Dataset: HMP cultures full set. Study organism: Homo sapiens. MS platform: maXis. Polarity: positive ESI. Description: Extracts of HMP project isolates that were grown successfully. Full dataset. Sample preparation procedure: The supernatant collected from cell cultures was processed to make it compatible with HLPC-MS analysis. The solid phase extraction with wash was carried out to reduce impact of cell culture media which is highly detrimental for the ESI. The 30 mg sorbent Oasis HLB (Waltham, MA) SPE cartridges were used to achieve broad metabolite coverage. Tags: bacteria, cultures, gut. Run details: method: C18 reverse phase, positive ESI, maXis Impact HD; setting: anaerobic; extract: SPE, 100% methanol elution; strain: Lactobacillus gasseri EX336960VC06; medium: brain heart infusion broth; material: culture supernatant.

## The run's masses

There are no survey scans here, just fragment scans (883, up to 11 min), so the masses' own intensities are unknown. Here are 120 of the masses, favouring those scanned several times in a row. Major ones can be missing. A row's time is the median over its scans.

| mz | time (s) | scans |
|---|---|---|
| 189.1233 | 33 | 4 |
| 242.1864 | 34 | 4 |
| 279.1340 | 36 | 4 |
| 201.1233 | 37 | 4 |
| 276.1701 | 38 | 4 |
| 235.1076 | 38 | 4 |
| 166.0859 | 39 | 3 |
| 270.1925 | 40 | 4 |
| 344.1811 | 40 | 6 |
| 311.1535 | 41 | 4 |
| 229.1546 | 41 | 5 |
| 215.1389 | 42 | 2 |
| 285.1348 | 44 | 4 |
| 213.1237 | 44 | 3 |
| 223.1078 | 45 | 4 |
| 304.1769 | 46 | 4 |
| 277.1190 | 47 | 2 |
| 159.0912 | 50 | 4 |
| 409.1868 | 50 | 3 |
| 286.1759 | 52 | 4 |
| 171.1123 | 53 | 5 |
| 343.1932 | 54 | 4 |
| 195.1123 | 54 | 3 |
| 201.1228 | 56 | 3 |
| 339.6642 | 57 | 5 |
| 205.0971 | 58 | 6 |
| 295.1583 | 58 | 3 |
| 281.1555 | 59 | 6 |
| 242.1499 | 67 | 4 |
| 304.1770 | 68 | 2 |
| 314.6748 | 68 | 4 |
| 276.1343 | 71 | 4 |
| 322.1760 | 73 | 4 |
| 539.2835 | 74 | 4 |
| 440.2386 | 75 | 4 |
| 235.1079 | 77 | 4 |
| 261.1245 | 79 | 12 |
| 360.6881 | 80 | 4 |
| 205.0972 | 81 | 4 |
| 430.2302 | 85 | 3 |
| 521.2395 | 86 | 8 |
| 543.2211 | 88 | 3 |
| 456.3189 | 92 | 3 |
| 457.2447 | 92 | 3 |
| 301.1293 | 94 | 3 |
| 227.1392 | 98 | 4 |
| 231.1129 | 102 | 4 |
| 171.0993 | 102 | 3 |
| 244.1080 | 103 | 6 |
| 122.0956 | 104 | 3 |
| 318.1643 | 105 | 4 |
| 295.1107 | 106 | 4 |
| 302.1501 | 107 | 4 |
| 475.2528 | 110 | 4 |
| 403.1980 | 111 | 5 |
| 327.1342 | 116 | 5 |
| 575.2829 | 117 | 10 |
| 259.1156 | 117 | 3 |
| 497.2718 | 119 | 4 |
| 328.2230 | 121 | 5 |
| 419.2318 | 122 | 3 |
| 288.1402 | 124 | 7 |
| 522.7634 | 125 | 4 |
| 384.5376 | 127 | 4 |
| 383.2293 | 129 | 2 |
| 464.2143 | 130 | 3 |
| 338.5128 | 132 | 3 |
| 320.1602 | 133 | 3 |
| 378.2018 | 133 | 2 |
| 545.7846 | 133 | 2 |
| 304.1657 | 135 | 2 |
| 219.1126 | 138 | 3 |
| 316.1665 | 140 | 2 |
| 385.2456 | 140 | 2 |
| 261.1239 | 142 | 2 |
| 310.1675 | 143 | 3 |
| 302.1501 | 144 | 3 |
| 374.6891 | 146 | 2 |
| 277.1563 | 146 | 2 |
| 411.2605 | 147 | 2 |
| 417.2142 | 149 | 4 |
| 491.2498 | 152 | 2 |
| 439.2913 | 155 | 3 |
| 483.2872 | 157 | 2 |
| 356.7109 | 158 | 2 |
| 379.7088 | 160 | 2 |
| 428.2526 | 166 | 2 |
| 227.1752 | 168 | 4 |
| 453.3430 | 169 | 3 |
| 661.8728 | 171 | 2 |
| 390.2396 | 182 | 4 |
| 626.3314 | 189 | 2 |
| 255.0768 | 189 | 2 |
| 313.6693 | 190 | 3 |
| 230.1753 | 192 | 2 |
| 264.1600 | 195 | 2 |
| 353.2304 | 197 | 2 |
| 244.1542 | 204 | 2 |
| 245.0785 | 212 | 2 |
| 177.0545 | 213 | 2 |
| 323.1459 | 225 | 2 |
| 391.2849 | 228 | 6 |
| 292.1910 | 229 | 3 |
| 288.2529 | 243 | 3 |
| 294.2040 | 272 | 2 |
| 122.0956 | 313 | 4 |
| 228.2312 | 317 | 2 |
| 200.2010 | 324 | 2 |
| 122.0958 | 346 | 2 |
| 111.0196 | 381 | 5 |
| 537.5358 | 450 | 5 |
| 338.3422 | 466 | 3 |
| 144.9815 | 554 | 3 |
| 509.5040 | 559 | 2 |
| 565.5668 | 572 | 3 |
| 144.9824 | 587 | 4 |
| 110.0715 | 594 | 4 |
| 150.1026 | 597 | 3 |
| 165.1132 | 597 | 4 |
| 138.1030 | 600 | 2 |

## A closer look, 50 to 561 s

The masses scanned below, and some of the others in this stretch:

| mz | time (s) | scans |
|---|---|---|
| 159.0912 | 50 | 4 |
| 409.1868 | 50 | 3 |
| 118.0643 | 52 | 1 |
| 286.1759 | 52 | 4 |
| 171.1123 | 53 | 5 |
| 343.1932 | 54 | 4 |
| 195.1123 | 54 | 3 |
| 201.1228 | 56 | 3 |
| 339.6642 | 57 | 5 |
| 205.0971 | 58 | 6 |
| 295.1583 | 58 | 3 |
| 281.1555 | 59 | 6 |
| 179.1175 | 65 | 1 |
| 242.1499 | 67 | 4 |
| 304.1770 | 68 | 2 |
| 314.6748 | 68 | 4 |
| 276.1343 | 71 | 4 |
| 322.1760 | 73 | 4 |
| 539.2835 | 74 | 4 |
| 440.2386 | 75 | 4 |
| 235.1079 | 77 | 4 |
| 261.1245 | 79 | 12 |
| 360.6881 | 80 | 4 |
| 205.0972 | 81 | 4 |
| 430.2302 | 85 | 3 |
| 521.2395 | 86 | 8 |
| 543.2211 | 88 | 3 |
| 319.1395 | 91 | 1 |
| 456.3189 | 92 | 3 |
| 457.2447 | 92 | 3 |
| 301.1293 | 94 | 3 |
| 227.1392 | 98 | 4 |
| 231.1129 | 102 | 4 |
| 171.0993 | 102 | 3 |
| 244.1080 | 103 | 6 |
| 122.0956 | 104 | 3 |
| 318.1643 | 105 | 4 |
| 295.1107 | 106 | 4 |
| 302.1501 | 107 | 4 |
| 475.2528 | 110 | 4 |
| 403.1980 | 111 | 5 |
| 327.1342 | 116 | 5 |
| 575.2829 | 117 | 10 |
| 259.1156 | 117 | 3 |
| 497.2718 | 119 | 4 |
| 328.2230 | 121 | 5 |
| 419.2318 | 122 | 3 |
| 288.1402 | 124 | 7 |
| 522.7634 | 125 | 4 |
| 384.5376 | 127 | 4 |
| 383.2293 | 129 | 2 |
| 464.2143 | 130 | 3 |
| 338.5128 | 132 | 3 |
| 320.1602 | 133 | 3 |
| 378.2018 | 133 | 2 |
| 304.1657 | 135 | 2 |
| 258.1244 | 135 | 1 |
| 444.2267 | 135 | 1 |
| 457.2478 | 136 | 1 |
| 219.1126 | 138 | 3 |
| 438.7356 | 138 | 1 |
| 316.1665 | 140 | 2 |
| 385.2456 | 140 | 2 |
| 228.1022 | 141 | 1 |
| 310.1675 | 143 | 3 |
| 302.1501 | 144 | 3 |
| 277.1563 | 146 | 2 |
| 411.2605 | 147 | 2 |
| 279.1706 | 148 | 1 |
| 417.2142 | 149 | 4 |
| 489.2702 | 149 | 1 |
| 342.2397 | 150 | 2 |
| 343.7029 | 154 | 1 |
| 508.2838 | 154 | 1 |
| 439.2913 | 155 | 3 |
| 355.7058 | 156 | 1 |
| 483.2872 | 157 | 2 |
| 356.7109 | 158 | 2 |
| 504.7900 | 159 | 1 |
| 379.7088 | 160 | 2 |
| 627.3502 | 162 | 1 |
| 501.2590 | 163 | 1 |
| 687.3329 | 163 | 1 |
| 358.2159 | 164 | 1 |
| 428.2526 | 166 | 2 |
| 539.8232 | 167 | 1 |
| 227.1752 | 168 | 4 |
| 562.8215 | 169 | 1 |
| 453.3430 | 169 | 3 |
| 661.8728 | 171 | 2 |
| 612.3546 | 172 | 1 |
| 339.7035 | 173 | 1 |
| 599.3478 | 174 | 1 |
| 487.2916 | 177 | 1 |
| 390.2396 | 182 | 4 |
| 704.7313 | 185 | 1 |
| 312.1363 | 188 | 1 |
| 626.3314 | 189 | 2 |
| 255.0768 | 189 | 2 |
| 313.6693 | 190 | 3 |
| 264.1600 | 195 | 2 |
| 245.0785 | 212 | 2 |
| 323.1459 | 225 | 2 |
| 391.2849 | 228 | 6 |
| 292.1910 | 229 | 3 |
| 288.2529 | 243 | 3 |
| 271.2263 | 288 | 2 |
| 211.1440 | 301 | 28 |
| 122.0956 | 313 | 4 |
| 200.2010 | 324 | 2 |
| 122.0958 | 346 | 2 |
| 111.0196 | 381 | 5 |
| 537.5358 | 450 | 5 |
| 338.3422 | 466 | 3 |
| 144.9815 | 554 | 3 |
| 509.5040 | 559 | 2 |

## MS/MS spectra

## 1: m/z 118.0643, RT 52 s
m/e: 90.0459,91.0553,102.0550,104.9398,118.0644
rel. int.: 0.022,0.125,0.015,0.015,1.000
Composition C8H8N+; not identified further. This scan alone may not settle the call.

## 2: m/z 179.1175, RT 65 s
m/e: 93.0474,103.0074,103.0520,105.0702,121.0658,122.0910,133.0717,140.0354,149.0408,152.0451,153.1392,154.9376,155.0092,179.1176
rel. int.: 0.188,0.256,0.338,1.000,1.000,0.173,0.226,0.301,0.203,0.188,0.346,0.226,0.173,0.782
Ion formula probably C10H15N2O+.

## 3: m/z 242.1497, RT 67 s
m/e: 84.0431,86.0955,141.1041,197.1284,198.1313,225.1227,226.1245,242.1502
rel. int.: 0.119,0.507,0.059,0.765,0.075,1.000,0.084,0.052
Composition C11H20N3O3+; not identified further. Likely class: Carboxylic acids and derivatives.
Annotated peaks: m/z 242.1502 precursor; m/z 225.1227 C11H17N2O3+ (loss of NH3); m/z 197.1284 C10H17N2O2+ (loss of CH3NO); m/z 86.0955 C5H12N+; m/z 84.0431 C4H6NO+

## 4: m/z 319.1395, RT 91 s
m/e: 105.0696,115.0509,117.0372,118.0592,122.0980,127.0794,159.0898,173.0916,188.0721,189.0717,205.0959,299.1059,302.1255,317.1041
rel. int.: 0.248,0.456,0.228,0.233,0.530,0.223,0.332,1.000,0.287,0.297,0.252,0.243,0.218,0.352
Ion formula probably C15H19N4O4+. This scan alone may not settle the call.

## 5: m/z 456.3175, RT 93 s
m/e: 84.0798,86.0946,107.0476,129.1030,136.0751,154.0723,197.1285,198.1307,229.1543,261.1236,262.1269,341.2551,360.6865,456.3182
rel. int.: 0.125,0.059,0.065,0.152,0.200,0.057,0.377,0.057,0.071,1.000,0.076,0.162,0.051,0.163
Likely formula C22H41N5O5 ([M+H]+, ion C22H42N5O5+).

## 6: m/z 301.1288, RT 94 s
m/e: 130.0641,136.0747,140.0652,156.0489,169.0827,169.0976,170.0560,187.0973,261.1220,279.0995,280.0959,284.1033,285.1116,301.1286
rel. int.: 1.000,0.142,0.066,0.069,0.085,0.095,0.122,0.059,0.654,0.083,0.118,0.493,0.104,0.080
Ion formula probably C15H17N4O3+.
Annotated peaks: m/z 301.1286 precursor; m/z 285.1116 C15H15N3O3+•; m/z 284.1033 C15H14N3O3+ (loss of NH3); m/z 261.1220 C14H17N2O3+ (loss of CN2); m/z 187.0973 C10H11N4+; m/z 170.0560 C6H8N3O3+; m/z 169.0976 C8H13N2O2+; m/z 136.0747 C8H10NO+; m/z 130.0641 C9H8N+

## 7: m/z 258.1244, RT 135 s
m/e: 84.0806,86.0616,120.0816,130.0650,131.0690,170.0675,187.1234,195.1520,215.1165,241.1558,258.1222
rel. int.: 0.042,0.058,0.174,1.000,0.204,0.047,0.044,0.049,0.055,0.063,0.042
Ion formula probably C14H16N3O2+.
Annotated peaks: m/z 258.1222 precursor; m/z 215.1165 C13H15N2O+ (loss of HNCO); m/z 187.1234 C12H15N2+ (loss of C2HNO2); m/z 130.0650 C9H8N+; m/z 84.0806 C5H10N+

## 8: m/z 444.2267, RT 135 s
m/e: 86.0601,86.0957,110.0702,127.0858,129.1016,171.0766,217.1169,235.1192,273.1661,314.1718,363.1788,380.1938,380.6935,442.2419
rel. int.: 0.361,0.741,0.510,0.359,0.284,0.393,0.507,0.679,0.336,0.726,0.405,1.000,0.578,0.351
By mass alone: 110.0702 C5H8N3+, 86.0957 C5H12N+, 86.0601 C4H8NO+. Possible markers: 110.0702 (histidine immonium), 86.0957 (leucine or isoleucine immonium).

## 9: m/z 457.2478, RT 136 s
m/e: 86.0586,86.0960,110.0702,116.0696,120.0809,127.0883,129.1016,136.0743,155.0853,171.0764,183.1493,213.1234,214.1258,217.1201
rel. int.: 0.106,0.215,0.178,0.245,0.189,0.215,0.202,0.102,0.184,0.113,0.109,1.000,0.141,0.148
By mass alone: 155.0853 C12H11+, 116.0696 C5H10NO2+, 110.0702 C5H8N3+, 86.0960 C5H12N+. Possible markers: 110.0702 (histidine immonium), 86.0960 (leucine or isoleucine immonium).

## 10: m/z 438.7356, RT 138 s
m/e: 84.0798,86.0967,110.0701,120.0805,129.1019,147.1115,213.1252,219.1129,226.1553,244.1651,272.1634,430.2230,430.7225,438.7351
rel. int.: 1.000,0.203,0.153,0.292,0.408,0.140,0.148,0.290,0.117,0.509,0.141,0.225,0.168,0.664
By mass alone: 147.1115 C6H15N2O2+, 86.0967 C5H12N+, 84.0798 C5H10N+. Possible markers: 86.0967 (leucine or isoleucine immonium), 84.0798 (lysine or pipecolate immonium).

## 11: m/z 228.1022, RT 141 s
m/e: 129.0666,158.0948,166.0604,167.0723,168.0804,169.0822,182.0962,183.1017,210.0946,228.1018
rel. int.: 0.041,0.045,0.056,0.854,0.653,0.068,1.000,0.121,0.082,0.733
Likely formula C14H13NO2 ([M+H]+, ion C14H14NO2+).
Annotated peaks: m/z 228.1018 precursor; m/z 182.0962 C13H12N+ (loss of CH2O2); m/z 168.0804 C12H10N+ (loss of C2H4O2); m/z 167.0723 C12H9N+•
Structure candidates for C14H13NO2 [M+H]+, most likely first: 0.19 2-(3,4-dihydro-2H-carbazol-2-yl)acetic acid, O=C(O)CC1C=C2N=c3ccccc3=C2CC1; 0.81 other

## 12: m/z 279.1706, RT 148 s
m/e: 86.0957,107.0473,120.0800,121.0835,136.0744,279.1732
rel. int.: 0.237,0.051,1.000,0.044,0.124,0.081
[M+H]+ of C15H22N2O3; a weak lead is H-Phe-Leu-OH, CC(C)CC(NC(=O)C(N)Cc1ccccc1)C(=O)O or something close to it. Likely class: Carboxylic acids and derivatives.
Annotated peaks: m/z 136.0744 C8H10NO+; m/z 86.0957 C5H12N+

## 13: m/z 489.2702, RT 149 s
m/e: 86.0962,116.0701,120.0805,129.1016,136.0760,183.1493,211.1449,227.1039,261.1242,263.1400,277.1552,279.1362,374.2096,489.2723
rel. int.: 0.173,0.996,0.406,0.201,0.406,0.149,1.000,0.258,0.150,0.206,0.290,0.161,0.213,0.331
Composition C25H37N4O6+; not identified further. Likely class: Polypeptides.
Annotated peaks: m/z 489.2723 precursor; m/z 279.1362 C19H19O2+; m/z 277.1552 C15H21N2O3+; m/z 263.1400 C17H17N3+•; m/z 261.1242 C14H17N2O3+; m/z 227.1039 C13H13N3O+•; m/z 183.1493 C10H19N2O+; m/z 136.0760 C8H10NO+; m/z 129.1016 C6H13N2O+; m/z 116.0701 C5H10NO2+; m/z 86.0962 C5H12N+

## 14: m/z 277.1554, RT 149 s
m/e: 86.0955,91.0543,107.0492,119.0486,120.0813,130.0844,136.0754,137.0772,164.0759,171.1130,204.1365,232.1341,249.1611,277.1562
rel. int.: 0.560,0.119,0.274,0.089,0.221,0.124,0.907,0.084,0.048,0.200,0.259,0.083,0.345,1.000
Precursor loses CO to 249.1611. By mass alone: 107.0492 C7H7O+, 91.0543 C7H7+, 86.0955 C5H12N+. Possible markers: 86.0955 (leucine or isoleucine immonium).

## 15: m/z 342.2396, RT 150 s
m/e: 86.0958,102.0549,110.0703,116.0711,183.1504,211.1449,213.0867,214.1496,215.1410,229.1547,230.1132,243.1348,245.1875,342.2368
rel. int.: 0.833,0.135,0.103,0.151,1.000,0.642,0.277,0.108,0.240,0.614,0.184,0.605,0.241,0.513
Composition C17H32N3O4+; not identified further.
Annotated peaks: m/z 342.2368 precursor; m/z 245.1875 C15H23N3+•; m/z 230.1132 C9H16N3O4+; m/z 229.1547 C11H21N2O3+; m/z 215.1410 C15H19O+; m/z 213.0867 C9H13N2O4+; m/z 116.0711 C5H10NO2+; m/z 110.0703 C5H8N3+; m/z 102.0549 C4H8NO2+; m/z 86.0958 C5H12N+

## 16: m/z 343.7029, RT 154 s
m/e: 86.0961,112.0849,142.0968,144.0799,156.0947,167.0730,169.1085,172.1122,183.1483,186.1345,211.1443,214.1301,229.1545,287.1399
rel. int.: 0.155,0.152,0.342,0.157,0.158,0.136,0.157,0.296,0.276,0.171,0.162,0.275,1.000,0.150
By mass alone: 86.0961 C5H12N+. Possible markers: 86.0961 (leucine or isoleucine immonium).

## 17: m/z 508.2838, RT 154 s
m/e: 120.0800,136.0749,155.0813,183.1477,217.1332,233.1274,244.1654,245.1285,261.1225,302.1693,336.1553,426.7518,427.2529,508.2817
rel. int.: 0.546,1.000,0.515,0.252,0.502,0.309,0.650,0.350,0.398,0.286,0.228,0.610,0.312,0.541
Unknown.

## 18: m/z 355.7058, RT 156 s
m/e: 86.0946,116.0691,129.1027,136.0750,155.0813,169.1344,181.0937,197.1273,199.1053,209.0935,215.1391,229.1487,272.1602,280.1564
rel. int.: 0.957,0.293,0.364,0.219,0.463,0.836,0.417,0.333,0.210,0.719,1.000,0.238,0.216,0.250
By mass alone: 129.1027 C6H13N2O+.

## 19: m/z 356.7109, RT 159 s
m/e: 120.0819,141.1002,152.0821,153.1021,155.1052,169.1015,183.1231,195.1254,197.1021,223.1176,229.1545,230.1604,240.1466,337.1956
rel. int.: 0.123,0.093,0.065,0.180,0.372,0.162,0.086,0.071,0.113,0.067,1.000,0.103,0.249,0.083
By mass alone: 153.1021 C8H13N2O+.

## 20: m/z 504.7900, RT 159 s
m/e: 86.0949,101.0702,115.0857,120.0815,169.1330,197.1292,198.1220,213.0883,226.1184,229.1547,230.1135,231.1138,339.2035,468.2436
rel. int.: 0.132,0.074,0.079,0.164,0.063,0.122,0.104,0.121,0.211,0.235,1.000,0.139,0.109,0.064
By mass alone: 115.0857 C5H11N2O+, 101.0702 C4H9N2O+.

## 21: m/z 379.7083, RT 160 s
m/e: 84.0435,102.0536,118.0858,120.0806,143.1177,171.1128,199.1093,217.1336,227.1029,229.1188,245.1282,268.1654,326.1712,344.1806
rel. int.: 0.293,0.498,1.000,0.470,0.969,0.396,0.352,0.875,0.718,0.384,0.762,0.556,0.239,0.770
By mass alone: 118.0858 C5H12NO2+, 102.0536 C4H8NO2+, 84.0435 C4H6NO+. Possible markers: 84.0435 (glutamate or glutamine fragment).

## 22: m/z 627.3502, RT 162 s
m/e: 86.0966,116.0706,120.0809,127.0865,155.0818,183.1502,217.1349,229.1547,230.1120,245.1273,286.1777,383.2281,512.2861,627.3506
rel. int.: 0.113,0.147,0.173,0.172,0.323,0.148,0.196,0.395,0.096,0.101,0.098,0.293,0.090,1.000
[M+H]+ of C32H46N6O7; a weak lead is Isoleucine, L-prolyl-phenylalanyl-prolylglycyl-prolyl-, CCC(C)C(NC(=O)C1CCCN1C(=O)CNC(=O)C1CCCN1C(=O)C(Cc1ccccc1)NC(=O)C1CCCN1)C(=O)O or something close to it. Likely class: Polypeptides.
Annotated peaks: m/z 627.3506 precursor; m/z 512.2861 C27H38N5O5+; m/z 383.2281 C18H31N4O5+; m/z 245.1273 C14H17N2O2+; m/z 230.1120 C9H16N3O4+; m/z 229.1547 C11H21N2O3+; m/z 155.0818 C7H11N2O2+; m/z 127.0865 C6H11N2O+; m/z 116.0706 C5H10NO2+; m/z 86.0966 C5H12N+

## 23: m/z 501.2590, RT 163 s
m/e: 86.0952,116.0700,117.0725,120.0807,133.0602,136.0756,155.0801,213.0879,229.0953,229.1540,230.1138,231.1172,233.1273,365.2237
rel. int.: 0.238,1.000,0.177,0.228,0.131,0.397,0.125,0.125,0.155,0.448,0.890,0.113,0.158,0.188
By mass alone: 136.0756 C8H10NO+, 116.0700 C5H10NO2+, 86.0952 C5H12N+. Possible markers: 136.0756 (tyrosine immonium).

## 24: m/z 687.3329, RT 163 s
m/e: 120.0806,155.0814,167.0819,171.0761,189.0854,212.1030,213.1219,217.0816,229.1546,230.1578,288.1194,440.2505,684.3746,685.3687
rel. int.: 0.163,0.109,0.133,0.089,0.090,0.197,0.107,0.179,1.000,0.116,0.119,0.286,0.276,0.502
Not annotated.

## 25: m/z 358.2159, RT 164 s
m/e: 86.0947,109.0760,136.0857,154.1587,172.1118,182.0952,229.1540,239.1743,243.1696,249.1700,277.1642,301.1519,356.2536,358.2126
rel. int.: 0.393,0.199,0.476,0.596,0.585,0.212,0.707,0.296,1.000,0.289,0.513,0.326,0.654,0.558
By mass alone: 172.1118 C12H14N+, 154.1587 C10H20N+, 109.0760 C6H9N2+.

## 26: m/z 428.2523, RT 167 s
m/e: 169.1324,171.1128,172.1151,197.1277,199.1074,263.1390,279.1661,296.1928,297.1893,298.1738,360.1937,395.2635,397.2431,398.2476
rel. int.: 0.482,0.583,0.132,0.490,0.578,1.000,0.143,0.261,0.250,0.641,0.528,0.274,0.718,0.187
Unassigned.

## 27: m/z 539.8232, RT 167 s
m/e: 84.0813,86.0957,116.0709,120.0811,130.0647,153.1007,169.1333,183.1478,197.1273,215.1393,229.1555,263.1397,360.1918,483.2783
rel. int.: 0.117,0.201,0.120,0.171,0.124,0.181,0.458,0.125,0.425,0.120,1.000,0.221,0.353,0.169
By mass alone: 130.0647 C9H8N+, 116.0709 C5H10NO2+, 86.0957 C5H12N+, 84.0813 C5H10N+. Possible markers: 86.0957 (leucine or isoleucine immonium).

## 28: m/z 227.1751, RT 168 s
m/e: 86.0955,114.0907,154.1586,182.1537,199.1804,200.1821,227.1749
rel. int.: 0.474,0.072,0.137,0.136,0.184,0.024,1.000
[M+H]+ of C12H22N2O2; a weak lead is Cyclo(L-leucyl-leucyl), CC(C)CC1NC(=O)C(CC(C)C)NC1=O or something close to it. Likely class: Carboxylic acids and derivatives.
Annotated peaks: m/z 227.1749 precursor; m/z 199.1804 C11H23N2O+ (loss of CO); m/z 182.1537 C11H20NO+ (loss of CH3NO); m/z 154.1586 C10H20N+ (loss of C2H3NO2); m/z 114.0907 C6H12NO+; m/z 86.0955 C5H12N+

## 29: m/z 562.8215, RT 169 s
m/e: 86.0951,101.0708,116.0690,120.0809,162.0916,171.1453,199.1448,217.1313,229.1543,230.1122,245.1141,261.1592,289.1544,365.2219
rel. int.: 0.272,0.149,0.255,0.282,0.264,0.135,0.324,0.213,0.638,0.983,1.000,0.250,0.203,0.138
By mass alone: 101.0708 C4H9N2O+, 86.0951 C5H12N+. Possible markers: 86.0951 (leucine or isoleucine immonium).

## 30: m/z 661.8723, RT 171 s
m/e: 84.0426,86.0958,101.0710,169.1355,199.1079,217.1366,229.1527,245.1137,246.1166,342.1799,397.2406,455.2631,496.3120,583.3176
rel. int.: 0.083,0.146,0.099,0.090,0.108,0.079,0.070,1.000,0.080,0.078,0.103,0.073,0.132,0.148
By mass alone: 101.0710 C4H9N2O+, 86.0958 C5H12N+.

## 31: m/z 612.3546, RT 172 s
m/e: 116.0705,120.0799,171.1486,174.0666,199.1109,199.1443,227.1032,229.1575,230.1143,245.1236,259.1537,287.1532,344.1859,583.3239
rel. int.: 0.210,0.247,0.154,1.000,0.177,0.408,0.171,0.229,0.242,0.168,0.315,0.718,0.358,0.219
By mass alone: 116.0705 C5H10NO2+.

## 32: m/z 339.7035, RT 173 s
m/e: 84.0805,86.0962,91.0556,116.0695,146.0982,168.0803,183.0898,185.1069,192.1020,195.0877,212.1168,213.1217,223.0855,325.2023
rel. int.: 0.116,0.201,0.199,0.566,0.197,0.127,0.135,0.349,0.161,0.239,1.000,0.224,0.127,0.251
By mass alone: 116.0695 C5H10NO2+, 86.0962 C5H12N+, 84.0805 C5H10N+. Possible markers: 86.0962 (leucine or isoleucine immonium).

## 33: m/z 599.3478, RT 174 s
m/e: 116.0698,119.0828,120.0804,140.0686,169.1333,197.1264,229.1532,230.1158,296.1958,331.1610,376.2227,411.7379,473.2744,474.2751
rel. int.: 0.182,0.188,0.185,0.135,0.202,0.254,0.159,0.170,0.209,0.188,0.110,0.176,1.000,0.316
By mass alone: 116.0698 C5H10NO2+.

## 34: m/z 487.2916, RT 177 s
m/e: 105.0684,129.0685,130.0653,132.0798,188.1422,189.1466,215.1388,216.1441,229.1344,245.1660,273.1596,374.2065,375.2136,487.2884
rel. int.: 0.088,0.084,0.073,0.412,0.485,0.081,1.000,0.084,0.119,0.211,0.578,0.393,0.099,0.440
Likely formula C26H38N4O5 ([M+H]+, ion C26H39N4O5+).
Annotated peaks: m/z 487.2884 precursor; m/z 374.2065 C20H28N3O4+; m/z 273.1596 C16H21N2O2+; m/z 215.1388 C10H19N2O3+; m/z 188.1422 C13H18N+; m/z 132.0798 C9H10N+; m/z 130.0653 C9H8N+; m/z 129.0685 C10H9+

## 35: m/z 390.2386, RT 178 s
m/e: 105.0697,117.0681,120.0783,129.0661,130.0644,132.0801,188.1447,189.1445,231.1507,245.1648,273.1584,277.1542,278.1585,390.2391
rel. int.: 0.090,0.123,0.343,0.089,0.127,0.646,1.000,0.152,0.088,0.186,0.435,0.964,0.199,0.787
Ion formula probably C21H32N3O4+.
Annotated peaks: m/z 390.2391 precursor; m/z 277.1542 C15H21N2O3+; m/z 273.1584 C16H21N2O2+; m/z 245.1648 C15H21N2O+; m/z 132.0801 C9H10N+; m/z 130.0644 C9H8N+; m/z 129.0661 C5H9N2O2+; m/z 105.0697 C8H9+

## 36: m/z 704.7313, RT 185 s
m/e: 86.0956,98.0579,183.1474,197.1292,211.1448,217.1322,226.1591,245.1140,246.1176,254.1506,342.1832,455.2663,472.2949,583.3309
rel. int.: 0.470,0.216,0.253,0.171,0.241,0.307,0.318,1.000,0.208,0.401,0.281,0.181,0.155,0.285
By mass alone: 86.0956 C5H12N+. Possible markers: 86.0956 (leucine or isoleucine immonium).

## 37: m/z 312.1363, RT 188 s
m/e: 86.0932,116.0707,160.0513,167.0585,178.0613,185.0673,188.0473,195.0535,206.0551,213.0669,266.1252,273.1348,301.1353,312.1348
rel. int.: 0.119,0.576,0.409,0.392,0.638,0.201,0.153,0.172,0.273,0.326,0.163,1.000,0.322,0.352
Ion formula probably C17H18N3O3+. This scan alone may not settle the call.

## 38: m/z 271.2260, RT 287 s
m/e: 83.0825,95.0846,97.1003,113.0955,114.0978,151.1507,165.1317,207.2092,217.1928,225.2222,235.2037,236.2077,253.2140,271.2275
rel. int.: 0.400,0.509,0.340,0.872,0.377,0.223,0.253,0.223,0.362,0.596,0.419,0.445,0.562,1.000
Composition C16H31O3+; not identified further. This scan alone may not settle the call.

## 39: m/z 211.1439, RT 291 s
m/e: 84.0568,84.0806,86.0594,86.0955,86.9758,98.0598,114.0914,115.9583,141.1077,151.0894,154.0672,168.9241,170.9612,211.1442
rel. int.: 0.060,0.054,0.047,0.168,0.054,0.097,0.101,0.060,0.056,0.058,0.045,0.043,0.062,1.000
Composition C11H19N2O2+; not identified further.
Annotated peaks: m/z 211.1442 precursor; m/z 114.0914 C6H12NO+ (loss of C5H7NO); m/z 98.0598 C5H8NO+; m/z 86.0955 C5H12N+; m/z 86.0594 C4H8NO+; m/z 84.0806 C5H10N+
Structure candidates for C11H18N2O2 [M+H]+, most likely first: 0.12 CCCCC1NC(=O)C2CCCN2C1=O; 0.07 Cyclo(proline-leucine), CC(C)CC1NC(=O)C2CCCN2C1=O; 0.81 other

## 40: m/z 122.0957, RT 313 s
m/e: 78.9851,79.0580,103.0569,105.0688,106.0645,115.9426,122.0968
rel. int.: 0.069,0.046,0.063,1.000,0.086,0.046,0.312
Composition C8H12N+; not identified further. Likely class: Benzene and substituted derivatives.
Annotated peaks: m/z 122.0968 precursor; m/z 106.0645 C7H8N+ (loss of CH4); m/z 105.0688 C8H9+ (loss of NH3)

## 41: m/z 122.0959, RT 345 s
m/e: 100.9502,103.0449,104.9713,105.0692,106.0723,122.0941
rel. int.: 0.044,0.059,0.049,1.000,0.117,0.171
Composition C8H12N+; not identified further.
Annotated peaks: m/z 105.0692 C8H9+ (loss of NH3)

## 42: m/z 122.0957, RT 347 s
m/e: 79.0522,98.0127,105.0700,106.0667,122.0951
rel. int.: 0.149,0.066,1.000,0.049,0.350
Composition C8H12N+; not identified further.
Annotated peaks: m/z 122.0951 precursor; m/z 105.0700 C8H9+ (loss of NH3)

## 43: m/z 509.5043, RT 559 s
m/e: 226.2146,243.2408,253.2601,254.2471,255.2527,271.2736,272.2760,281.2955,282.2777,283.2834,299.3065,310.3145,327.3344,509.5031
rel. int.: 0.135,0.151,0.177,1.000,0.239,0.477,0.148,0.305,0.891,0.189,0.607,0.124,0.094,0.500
Likely formula C32H64N2O2 ([M+H]+, ion C32H65N2O2+). Likely class: Fatty Acyls.
Annotated peaks: m/z 509.5031 precursor; m/z 327.3344 C20H43N2O+; m/z 299.3065 C18H39N2O+; m/z 282.2777 C18H36NO+; m/z 281.2955 C18H37N2+; m/z 271.2736 C16H35N2O+; m/z 254.2471 C16H32NO+; m/z 243.2408 C14H31N2O+; m/z 226.2146 C14H28NO+
Structure candidates for C32H64N2O2 [M+H]+, most likely first: 0.50 N-[2-(tetradecanoylamino)ethyl]hexadecanamide, CCCCCCCCCCCCCCCC(=O)NCCNC(=O)CCCCCCCCCCCCC; 0.50 other

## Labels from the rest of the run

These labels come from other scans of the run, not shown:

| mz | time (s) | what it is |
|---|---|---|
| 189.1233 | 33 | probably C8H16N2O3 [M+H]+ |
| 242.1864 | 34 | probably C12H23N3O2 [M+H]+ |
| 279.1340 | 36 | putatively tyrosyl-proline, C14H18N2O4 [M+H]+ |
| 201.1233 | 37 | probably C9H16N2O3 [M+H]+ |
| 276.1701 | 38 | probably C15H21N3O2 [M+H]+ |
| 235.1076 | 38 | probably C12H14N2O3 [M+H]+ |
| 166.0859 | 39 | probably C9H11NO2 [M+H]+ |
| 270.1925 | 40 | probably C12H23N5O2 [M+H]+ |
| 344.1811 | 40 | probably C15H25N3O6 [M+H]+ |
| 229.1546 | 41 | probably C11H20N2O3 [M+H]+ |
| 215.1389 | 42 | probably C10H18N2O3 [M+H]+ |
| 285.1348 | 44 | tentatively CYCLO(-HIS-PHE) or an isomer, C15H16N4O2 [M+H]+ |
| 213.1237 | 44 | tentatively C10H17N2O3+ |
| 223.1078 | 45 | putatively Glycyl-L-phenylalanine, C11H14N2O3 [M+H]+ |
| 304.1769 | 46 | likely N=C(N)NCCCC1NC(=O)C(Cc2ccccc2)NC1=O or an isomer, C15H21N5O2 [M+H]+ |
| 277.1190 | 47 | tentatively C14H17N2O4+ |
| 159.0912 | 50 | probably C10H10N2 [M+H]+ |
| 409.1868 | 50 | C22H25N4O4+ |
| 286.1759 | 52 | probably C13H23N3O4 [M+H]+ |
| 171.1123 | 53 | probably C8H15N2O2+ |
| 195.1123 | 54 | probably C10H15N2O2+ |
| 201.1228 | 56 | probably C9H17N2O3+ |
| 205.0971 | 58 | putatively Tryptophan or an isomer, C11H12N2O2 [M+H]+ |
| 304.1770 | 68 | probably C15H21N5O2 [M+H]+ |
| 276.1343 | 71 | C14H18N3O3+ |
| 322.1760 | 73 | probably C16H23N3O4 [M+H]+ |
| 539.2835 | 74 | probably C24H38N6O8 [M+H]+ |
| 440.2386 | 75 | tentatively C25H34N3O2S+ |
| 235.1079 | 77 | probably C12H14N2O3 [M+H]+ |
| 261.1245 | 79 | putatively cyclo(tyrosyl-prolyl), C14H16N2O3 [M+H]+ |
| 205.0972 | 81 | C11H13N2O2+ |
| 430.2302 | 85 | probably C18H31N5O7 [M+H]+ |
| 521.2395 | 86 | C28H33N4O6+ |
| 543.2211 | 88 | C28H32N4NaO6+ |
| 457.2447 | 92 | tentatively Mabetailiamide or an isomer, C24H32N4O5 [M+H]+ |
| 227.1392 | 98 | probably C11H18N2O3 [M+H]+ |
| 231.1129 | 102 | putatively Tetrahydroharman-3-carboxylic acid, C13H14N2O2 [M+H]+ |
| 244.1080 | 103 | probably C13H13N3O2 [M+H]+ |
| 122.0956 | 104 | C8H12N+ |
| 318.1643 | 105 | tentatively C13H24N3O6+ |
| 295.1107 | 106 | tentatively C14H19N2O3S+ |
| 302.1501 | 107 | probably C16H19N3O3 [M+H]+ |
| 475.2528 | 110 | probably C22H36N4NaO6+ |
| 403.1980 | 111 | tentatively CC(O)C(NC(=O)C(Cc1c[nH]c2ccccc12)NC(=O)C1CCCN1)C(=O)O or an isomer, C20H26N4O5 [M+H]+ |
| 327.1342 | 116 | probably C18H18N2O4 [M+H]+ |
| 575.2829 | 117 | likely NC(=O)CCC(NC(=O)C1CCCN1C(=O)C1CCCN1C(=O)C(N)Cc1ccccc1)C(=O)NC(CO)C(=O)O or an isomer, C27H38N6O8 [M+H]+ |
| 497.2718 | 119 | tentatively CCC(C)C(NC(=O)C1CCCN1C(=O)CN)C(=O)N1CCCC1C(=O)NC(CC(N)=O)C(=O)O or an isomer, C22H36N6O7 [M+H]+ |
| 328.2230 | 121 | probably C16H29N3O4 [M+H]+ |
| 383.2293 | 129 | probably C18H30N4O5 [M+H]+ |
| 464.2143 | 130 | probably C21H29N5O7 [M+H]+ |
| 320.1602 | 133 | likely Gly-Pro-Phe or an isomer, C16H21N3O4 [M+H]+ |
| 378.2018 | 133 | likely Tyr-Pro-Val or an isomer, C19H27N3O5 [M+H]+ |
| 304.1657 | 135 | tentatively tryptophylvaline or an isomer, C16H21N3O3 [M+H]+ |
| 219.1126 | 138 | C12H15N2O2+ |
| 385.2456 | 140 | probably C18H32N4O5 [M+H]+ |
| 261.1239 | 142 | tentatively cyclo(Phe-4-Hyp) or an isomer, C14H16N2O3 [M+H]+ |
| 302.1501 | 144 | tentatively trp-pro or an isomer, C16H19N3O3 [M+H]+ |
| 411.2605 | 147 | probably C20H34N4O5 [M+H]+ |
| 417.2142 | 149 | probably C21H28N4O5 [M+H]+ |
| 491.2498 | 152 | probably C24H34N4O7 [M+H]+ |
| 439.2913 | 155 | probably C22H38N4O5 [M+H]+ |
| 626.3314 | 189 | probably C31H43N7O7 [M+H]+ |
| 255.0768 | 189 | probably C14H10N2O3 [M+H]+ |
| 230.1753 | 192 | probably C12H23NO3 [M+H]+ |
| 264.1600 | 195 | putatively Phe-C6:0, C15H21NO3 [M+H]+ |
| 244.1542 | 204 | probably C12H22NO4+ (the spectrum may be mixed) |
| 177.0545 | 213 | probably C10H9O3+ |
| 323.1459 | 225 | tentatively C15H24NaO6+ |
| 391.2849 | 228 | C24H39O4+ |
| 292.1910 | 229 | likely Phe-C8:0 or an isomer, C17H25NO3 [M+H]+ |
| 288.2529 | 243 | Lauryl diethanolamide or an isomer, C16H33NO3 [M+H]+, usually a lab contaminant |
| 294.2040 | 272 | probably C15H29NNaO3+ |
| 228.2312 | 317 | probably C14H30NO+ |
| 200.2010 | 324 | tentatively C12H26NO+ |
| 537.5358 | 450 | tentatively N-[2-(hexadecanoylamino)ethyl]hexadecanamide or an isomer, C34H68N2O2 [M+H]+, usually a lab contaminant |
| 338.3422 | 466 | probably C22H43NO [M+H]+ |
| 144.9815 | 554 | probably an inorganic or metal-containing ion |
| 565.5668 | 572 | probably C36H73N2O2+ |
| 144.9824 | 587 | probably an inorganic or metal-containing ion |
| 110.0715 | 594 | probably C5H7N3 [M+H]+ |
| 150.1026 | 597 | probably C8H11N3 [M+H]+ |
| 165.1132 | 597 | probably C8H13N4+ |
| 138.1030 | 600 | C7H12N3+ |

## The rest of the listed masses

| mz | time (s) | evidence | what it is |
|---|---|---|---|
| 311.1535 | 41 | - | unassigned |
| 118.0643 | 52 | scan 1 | probably C8H8N+ |
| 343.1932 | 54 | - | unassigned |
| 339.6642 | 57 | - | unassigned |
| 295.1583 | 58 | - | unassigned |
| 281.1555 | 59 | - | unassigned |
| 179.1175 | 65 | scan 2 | tentatively C10H15N2O+ |
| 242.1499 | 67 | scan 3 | C11H20N3O3+ |
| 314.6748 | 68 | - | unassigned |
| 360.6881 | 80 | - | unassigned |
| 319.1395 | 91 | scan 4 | tentatively C15H19N4O4+ |
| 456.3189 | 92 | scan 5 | probably C22H41N5O5 [M+H]+ |
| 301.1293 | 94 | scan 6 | tentatively C15H17N4O3+ |
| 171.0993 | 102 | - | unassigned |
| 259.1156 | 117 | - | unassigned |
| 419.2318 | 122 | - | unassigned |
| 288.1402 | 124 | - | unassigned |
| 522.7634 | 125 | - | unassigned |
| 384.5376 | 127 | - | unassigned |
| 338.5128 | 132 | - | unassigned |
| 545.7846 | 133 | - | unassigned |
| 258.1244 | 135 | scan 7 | tentatively C14H16N3O2+ |
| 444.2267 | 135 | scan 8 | unassigned |
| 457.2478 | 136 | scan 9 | unassigned |
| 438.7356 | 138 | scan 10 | unassigned |
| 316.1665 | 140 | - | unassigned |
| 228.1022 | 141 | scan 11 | probably C14H13NO2 [M+H]+ |
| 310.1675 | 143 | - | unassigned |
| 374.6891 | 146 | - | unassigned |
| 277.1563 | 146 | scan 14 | unassigned |
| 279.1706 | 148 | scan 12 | tentatively H-Phe-Leu-OH or an isomer, C15H22N2O3 [M+H]+ |
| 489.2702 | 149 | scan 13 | C25H37N4O6+ |
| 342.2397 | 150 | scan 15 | C17H32N3O4+ |
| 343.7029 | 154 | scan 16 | unassigned |
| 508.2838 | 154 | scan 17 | unassigned |
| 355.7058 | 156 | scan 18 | unassigned |
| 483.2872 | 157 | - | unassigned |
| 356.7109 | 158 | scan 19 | unassigned |
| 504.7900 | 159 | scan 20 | unassigned |
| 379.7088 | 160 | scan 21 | unassigned |
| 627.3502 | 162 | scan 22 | tentatively Isoleucine, L-prolyl-phenylalanyl-prolylglycyl-prolyl- or an isomer, C32H46N6O7 [M+H]+ |
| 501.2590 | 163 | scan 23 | unassigned |
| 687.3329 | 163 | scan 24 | unassigned |
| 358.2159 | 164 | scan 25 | unassigned |
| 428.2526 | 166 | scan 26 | unassigned |
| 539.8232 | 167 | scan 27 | unassigned |
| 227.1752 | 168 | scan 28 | tentatively Cyclo(L-leucyl-leucyl) or an isomer, C12H22N2O2 [M+H]+ |
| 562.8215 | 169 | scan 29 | unassigned |
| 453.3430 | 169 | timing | probably [2M+H]+ of the molecule that gives 227.1752 (tentatively Cyclo(L-leucyl-leucyl) or an isomer) |
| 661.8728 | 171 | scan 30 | unassigned |
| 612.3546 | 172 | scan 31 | unassigned |
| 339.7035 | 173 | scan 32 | unassigned |
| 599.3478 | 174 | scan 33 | unassigned |
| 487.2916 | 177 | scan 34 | probably C26H38N4O5 [M+H]+ |
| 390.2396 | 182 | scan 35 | tentatively C21H32N3O4+ |
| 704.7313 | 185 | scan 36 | unassigned |
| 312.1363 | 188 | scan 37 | tentatively C17H18N3O3+ |
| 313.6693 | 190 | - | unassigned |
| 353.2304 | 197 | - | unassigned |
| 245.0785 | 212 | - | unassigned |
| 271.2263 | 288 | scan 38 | probably C16H31O3+ |
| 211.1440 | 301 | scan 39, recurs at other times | C11H19N2O2+ (perhaps background, or a peak's tail) |
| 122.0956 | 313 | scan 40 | C8H12N+ |
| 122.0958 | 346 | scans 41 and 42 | C8H12N+ |
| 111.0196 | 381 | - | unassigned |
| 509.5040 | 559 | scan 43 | probably C32H64N2O2 [M+H]+ |

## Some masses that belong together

- At 168 s, 2 masses probably come from one molecule, tentatively Cyclo(L-leucyl-leucyl) or an isomer (C12H22N2O2): 227.1752 [M+H]+ and 453.3430 [2M+H]+.